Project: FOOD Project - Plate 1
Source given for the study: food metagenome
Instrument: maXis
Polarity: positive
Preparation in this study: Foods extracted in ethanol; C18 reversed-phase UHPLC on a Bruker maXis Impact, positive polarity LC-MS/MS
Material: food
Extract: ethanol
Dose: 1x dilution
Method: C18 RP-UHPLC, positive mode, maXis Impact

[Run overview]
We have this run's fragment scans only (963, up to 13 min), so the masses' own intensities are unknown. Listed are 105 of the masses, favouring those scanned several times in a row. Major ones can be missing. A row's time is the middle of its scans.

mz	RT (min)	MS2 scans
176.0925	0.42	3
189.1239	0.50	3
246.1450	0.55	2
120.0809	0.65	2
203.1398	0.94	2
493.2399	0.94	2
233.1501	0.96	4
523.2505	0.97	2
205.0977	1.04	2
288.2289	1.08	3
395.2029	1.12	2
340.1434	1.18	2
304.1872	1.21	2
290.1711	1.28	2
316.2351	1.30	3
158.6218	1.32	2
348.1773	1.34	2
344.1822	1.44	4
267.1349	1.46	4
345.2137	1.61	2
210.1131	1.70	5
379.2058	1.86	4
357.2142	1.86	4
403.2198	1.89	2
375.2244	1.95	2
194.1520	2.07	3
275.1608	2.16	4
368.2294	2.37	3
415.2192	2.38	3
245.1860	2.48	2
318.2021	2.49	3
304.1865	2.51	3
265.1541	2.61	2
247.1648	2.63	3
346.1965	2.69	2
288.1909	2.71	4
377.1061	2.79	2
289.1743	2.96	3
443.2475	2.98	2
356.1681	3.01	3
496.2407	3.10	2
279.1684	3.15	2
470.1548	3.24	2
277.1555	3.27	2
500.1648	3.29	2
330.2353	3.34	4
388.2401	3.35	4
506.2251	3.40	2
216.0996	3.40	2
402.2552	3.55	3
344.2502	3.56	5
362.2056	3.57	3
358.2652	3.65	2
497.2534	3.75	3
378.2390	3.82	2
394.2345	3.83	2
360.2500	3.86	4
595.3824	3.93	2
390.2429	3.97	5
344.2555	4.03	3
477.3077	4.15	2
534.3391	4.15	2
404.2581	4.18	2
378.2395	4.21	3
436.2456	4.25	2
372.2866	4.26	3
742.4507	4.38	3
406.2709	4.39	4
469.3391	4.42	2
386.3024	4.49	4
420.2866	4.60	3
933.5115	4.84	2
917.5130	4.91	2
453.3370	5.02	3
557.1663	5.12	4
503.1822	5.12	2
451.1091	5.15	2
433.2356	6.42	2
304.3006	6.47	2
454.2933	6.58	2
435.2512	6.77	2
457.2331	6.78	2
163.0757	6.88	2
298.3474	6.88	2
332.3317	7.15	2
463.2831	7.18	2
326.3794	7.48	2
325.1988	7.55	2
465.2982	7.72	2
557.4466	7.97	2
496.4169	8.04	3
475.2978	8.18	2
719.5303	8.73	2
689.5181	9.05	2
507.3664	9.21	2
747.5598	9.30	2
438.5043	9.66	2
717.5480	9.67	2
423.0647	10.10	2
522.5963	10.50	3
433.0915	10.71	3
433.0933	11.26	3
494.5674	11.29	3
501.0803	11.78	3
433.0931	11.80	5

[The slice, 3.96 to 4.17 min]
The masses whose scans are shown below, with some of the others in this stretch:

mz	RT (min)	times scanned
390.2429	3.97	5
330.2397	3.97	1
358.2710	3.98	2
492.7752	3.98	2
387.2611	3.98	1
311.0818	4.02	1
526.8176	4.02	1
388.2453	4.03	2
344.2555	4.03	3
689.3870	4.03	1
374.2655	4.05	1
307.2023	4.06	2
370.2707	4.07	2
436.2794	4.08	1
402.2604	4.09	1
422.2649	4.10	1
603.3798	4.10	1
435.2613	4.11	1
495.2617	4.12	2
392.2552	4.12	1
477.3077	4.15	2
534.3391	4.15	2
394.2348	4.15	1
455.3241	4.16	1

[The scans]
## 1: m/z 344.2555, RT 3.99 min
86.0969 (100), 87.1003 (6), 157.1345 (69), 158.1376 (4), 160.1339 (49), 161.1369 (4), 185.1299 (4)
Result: C17H34N3O4+; most likely C17H33N3O4 as [M+H]+. No structure assigned. (p = 0.99). Likely class: Polypeptides.
Peaks: m/z 86.0969 C5H12N+; m/z 157.1345 C8H17N2O+; m/z 160.1339 C8H18NO2+

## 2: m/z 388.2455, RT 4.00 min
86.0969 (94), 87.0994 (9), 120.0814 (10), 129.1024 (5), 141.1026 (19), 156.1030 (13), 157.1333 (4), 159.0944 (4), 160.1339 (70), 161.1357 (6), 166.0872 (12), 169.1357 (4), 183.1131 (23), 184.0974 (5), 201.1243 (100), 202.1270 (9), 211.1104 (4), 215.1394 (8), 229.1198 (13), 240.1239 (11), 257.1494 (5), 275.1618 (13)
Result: C18H34N3O6+; most likely C18H33N3O6 as [M+H]+. No structure assigned. (p = 0.95). Likely class: Polypeptides.
Peaks: m/z 86.0969 C5H12N+; m/z 141.1026 C7H13N2O+; m/z 156.1030 C8H14NO2+; m/z 160.1339 C8H18NO2+; m/z 166.0872 C9H12NO2+; m/z 183.1131 C9H15N2O2+; m/z 184.0974 C9H14NO3+; m/z 201.1243 C9H17N2O3+; m/z 215.1394 C10H19N2O3+; m/z 229.1198 C10H17N2O4+; m/z 240.1239 C12H18NO4+; m/z 257.1494 C12H21N2O4+; m/z 275.1618 C12H23N2O5+

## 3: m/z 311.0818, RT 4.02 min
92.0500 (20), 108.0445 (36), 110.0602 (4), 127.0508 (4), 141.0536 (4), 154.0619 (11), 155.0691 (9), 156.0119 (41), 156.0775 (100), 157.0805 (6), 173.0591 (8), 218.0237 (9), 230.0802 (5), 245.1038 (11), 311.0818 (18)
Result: [M+H]+ of C12H14N4O4S, probably Sulfadimethoxine, COc1cc(NS(=O)(=O)c2ccc(N)cc2)nc(OC)n1. (p = 0.79). Likely class: Benzene and substituted derivatives.
Peaks: m/z 92.0500 C6H6N+ (*c1ccc(N)cc1); m/z 108.0445 C6H6NO+; m/z 154.0619 C6H8N3O2+ (*Nc1cc(OC)nc(OC)n1); m/z 156.0119 C6H6NO2S+ (*S(=O)(=O)c1ccc(N)cc1); m/z 156.0775 C6H10N3O2+ (*Nc1cc(OC)nc(OC)n1); m/z 218.0237 C6H8N3O4S+ (*S(=O)(=O)Nc1cc(OC)nc(OC)n1); m/z 245.1038 C12H13N4O2+; m/z 311.0818 C12H15N4O4S+ (precursor)
Ranked candidates for C12H14N4O4S [M+H]+: Sulfadimethoxine, COc1cc(NS(=O)(=O)c2ccc(N)cc2)nc(OC)n1, p=79%; sulphamoprine, COc1cc(OC)nc(NS(=O)(=O)c2ccc(N)cc2)n1, p=9%; Sulfadoxine, COc1ncnc(NS(=O)(=O)c2ccc(N)cc2)c1OC, p=5%; something else, p=7%

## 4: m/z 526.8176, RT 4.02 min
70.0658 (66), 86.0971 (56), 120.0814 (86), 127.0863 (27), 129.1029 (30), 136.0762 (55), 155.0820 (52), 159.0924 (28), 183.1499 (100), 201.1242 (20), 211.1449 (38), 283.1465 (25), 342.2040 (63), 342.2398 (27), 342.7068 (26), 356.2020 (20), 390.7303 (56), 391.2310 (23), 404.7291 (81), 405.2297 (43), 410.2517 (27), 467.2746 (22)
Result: Small ions: 159.0924 C10H11N2+, 155.0820 C7H11N2O2+, 136.0762 C8H10NO+, 86.0971 C5H12N+, 70.0658 C4H8N+. No formula scored well. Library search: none.

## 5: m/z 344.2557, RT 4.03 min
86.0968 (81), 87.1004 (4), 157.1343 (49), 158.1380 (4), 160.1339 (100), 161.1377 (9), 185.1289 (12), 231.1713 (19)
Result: C17H34N3O4+; most likely C17H33N3O4 as [M+H]+. No structure assigned. (p = 0.99). Likely class: Polypeptides.
Peaks: m/z 86.0968 C5H12N+; m/z 157.1343 C8H17N2O+; m/z 160.1339 C8H18NO2+; m/z 185.1289 C9H17N2O2+; m/z 231.1713 C11H23N2O3+

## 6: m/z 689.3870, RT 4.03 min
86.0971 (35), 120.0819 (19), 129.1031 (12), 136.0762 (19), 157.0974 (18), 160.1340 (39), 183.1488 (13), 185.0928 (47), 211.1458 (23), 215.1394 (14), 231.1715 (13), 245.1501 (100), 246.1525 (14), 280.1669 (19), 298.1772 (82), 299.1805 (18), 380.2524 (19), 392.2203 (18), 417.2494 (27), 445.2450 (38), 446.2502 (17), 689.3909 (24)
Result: Small ions: 160.1340 C8H18NO2+, 157.0974 C7H13N2O2+, 136.0762 C8H10NO+, 86.0971 C5H12N+. No formula scored well. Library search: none.

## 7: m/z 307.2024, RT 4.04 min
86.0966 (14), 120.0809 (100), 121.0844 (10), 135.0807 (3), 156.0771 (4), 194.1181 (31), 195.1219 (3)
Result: C17H27N2O3+; most likely C17H26N2O3 as [M+H]+. No structure assigned. (p = 0.99). Likely class: Carboxylic acids and derivatives.
Peaks: m/z 86.0966 C5H12N+; m/z 194.1181 C11H16NO2+
Ranked candidates for C17H26N2O3 [M+H]+: CCOC(=O)C(Cc1ccccc1)NC(=O)C(N)CC(C)C, p=7%; CCOC(=O)C(Cc1ccccc1)NC(=O)C(N)C(C)CC (in silico), p=6%; something else, p=87%

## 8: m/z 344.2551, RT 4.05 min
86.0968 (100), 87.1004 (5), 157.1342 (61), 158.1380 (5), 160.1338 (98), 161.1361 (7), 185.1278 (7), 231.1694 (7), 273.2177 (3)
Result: C17H34N3O4+; most likely C17H33N3O4 as [M+H]+. No structure assigned. (p = 0.99). Likely class: Polypeptides.
Peaks: m/z 86.0968 C5H12N+; m/z 157.1342 C8H17N2O+; m/z 160.1338 C8H18NO2+

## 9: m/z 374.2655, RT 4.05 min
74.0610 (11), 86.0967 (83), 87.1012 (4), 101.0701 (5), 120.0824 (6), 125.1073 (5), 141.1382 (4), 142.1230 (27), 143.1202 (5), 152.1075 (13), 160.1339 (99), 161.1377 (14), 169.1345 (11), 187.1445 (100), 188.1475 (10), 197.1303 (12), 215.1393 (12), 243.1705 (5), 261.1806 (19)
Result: Tentative composition C18H36N3O5+. (p = 0.72). Likely class: Polypeptides.
Peaks: m/z 74.0610 C3H8NO+; m/z 86.0967 C5H12N+; m/z 125.1073 C7H13N2+; m/z 142.1230 C8H16NO+; m/z 152.1075 C9H14NO+; m/z 160.1339 C8H18NO2+; m/z 169.1345 C9H17N2O+; m/z 187.1445 C9H19N2O2+; m/z 215.1393 C10H19N2O3+; m/z 243.1705 C12H23N2O3+; m/z 261.1806 C12H25N2O4+

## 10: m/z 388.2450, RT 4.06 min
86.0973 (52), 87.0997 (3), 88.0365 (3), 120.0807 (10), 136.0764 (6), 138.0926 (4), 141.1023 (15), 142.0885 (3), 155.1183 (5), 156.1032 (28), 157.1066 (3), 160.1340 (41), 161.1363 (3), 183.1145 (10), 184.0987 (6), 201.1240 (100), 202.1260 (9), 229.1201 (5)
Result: C18H34N3O6+; most likely C18H33N3O6 as [M+H]+. No structure assigned. (p = 0.97). Likely class: Polypeptides.
Peaks: m/z 86.0973 C5H12N+; m/z 136.0764 C8H10NO+; m/z 141.1023 C7H13N2O+; m/z 155.1183 C8H15N2O+; m/z 156.1032 C8H14NO2+; m/z 160.1340 C8H18NO2+; m/z 201.1240 C9H17N2O3+

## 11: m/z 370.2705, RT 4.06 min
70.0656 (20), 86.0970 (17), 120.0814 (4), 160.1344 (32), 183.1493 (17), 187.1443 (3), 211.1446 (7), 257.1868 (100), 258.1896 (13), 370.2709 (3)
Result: C19H36N3O4+; most likely C19H35N3O4 as [M+H]+. No structure assigned. (p = 0.99). Likely class: Carboxylic acids and derivatives.
Peaks: m/z 70.0656 C4H8N+; m/z 86.0970 C5H12N+; m/z 160.1344 C8H18NO2+; m/z 183.1493 C10H19N2O+; m/z 211.1446 C11H19N2O2+; m/z 257.1868 C13H25N2O3+; m/z 370.2709 C19H36N3O4+ (precursor)

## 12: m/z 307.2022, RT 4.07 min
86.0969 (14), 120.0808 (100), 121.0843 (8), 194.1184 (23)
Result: C17H27N2O3+; most likely C17H26N2O3 as [M+H]+. No structure assigned. (p = 0.99). Likely class: Carboxylic acids and derivatives.
Peaks: m/z 86.0969 C5H12N+; m/z 194.1184 C11H16NO2+
Ranked candidates for C17H26N2O3 [M+H]+: CCOC(=O)C(Cc1ccccc1)NC(=O)C(N)CC(C)C, p=7%; CCOC(=O)C(Cc1ccccc1)NC(=O)C(N)C(C)CC (in silico), p=6%; something else, p=87%

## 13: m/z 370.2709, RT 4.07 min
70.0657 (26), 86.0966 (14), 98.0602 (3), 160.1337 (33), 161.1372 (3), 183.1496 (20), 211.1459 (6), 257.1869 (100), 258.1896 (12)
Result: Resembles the [M+H]+ spectrum of diprotin A (CCC(C)C(N)C(=O)N1CCCC1C(=O)NC(C(=O)O)C(C)CC, m/z 342.2387); the precursor differs by +C2H4. (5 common, 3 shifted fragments) So [M+H]+ of C19H35N3O4. The link is tentative.
Peaks: m/z 70.0657 C4H8N+; m/z 86.0966 C5H12N+; m/z 98.0602 C5H8NO+; m/z 160.1337 C8H18NO2+; m/z 183.1496 C10H19N2O+; m/z 257.1869 C13H25N2O3+

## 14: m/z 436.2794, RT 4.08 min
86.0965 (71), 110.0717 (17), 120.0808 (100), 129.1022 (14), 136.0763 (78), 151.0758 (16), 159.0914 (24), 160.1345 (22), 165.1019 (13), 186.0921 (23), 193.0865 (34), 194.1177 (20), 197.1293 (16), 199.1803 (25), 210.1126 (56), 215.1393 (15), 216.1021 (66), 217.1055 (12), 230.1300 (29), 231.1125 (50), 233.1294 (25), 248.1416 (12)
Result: Small ions: 159.0914 C10H11N2+, 136.0763 C8H10NO+, 86.0965 C5H12N+. No formula scored well. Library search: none.

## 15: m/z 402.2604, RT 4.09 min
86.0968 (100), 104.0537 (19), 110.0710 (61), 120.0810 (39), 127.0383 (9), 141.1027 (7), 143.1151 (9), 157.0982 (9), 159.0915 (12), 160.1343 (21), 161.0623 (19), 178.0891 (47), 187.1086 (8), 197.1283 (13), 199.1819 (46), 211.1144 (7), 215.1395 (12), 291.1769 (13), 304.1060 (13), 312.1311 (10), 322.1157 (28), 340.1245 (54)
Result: Neutral losses: C8H13NO5 to 199.1819. Small ions: 160.1343 C8H18NO2+, 159.0915 C10H11N2+, 141.1027 C7H13N2O+, 110.0710 C5H8N3+, 86.0968 C5H12N+. No formula scored well. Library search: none.

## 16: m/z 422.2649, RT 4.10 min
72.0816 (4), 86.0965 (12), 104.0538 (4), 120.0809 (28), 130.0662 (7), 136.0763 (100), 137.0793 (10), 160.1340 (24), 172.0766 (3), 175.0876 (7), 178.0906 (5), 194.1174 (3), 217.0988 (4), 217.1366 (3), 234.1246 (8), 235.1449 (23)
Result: C22H36N3O5+; most likely C22H35N3O5 as [M+H]+. No structure assigned. (p = 0.96). Likely class: Polypeptides.
Peaks: m/z 86.0965 C5H12N+; m/z 130.0662 C9H8N+; m/z 136.0763 C8H10NO+; m/z 160.1340 C8H18NO2+; m/z 175.0876 C10H11N2O+; m/z 234.1246 C12H16N3O2+; m/z 235.1449 C13H19N2O2+
Ranked candidates for C22H35N3O5 [M+H]+: CCOC(=O)C(CC(C)C)NC(=O)C(NC(=O)C(N)Cc1ccc(O)cc1)C(C)C (in silico), p=12%; something else, p=88%

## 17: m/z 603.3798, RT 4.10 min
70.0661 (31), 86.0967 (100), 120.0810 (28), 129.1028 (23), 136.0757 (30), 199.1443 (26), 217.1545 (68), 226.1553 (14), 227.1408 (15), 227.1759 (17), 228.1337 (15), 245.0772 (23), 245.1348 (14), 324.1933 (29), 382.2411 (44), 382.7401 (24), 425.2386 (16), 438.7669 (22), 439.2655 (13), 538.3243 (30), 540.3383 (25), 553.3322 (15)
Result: Small ions: 86.0967 C5H12N+. No formula scored well. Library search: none.

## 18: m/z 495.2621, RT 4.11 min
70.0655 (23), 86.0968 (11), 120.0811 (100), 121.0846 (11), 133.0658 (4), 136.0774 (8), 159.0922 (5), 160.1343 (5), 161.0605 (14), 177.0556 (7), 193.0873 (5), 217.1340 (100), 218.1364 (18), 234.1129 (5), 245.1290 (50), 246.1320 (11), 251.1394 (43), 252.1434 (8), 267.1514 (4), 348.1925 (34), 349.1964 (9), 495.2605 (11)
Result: Tentative composition C27H35N4O5+. (p = 0.59).
Peaks: m/z 70.0655 C4H8N+; m/z 86.0968 C5H12N+; m/z 133.0658 C9H9O+; m/z 159.0922 C10H11N2+; m/z 160.1343 C8H18NO2+; m/z 161.0605 C10H9O2+; m/z 177.0556 C10H9O3+; m/z 193.0873 C11H13O3+; m/z 217.1340 C13H17N2O+; m/z 234.1129 C13H16NO3+; m/z 245.1290 C14H17N2O2+; m/z 251.1394 C13H19N2O3+; m/z 348.1925 C18H26N3O4+; m/z 495.2605 C27H35N4O5+ (precursor)
Ranked candidates for C27H34N4O5 [M+H]+: CC(C)(NC(=O)C(Cc1ccccc1)NC(=O)C(Cc1ccccc1)NC(=O)C1CCCN1)C(=O)O (in silico), p=20%; something else, p=80%

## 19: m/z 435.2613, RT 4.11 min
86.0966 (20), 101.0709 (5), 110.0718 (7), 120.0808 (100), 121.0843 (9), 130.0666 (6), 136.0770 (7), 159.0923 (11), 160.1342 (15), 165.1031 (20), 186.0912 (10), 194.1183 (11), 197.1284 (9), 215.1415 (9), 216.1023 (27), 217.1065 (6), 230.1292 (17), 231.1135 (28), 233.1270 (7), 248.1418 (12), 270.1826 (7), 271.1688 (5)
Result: Tentative composition C22H35N4O5+. (p = 0.62).
Peaks: m/z 86.0966 C5H12N+; m/z 101.0709 C4H9N2O+; m/z 110.0718 C5H8N3+; m/z 136.0770 C8H10NO+; m/z 159.0923 C10H11N2+; m/z 160.1342 C8H18NO2+; m/z 165.1031 C9H13N2O+; m/z 186.0912 C12H12NO+; m/z 194.1183 C11H16NO2+; m/z 197.1284 C10H17N2O2+; m/z 216.1023 C13H14NO2+; m/z 230.1292 C13H16N3O+; m/z 231.1135 C13H15N2O2+; m/z 248.1418 C15H20O3+•; m/z 270.1826 C13H24N3O3+
Ranked candidates for C22H34N4O5 [M+H]+: CCC(C)C(NC(=O)C(N)Cc1ccccc1)C(=O)NCC(=O)NC(C(=O)O)C(C)C, p=10%; something else, p=90%

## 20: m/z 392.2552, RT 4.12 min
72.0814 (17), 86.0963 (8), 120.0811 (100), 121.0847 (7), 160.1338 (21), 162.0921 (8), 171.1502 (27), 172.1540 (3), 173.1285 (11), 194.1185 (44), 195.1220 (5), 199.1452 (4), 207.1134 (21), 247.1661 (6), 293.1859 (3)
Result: C21H34N3O4+; most likely C21H33N3O4 as [M+H]+. No structure assigned. (p = 0.93). Likely class: Polypeptides.
Peaks: m/z 72.0814 C4H10N+; m/z 86.0963 C5H12N+; m/z 160.1338 C8H18NO2+; m/z 162.0921 C10H12NO+; m/z 171.1502 C9H19N2O+; m/z 173.1285 C8H17N2O2+; m/z 194.1185 C11H16NO2+; m/z 207.1134 C11H15N2O2+; m/z 247.1661 C11H23N2O4+
Ranked candidates for C21H33N3O4 [M+H]+: CCOC(=O)C(Cc1ccccc1)NC(=O)C(NC(=O)C(N)C(C)C)C(C)C (in silico), p=23%; something else, p=77%

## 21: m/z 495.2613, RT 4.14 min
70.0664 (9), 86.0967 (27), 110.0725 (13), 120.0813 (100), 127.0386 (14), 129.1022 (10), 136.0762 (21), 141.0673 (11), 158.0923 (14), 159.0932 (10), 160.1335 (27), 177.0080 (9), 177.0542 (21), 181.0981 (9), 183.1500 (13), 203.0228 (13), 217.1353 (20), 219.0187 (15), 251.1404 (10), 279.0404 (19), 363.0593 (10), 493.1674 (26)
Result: Small ions: 160.1335 C8H18NO2+, 158.0923 C6H12N3O2+, 136.0762 C8H10NO+, 86.0967 C5H12N+. No formula scored well. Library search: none.

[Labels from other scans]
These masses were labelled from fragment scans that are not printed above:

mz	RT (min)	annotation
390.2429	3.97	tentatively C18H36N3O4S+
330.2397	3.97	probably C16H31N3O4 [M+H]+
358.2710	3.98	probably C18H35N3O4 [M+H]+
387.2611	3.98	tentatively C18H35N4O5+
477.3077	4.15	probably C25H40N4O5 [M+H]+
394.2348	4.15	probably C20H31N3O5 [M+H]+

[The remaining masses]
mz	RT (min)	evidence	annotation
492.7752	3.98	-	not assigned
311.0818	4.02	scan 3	likely Sulfadimethoxine, C12H14N4O4S [M+H]+, often an added standard
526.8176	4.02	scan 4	not assigned
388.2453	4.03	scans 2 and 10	probably C18H33N3O6 [M+H]+
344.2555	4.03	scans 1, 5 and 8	probably C17H33N3O4 [M+H]+
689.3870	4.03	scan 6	not assigned
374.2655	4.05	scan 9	tentatively C18H36N3O5+
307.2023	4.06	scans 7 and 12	probably C17H26N2O3 [M+H]+
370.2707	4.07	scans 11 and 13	probably C19H35N3O4 [M+H]+
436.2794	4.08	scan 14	not assigned
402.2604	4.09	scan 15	not assigned
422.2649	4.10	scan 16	probably C22H35N3O5 [M+H]+
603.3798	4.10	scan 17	not assigned
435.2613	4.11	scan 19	tentatively C22H35N4O5+
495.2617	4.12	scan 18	tentatively C27H35N4O5+
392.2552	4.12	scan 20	probably C21H33N3O4 [M+H]+
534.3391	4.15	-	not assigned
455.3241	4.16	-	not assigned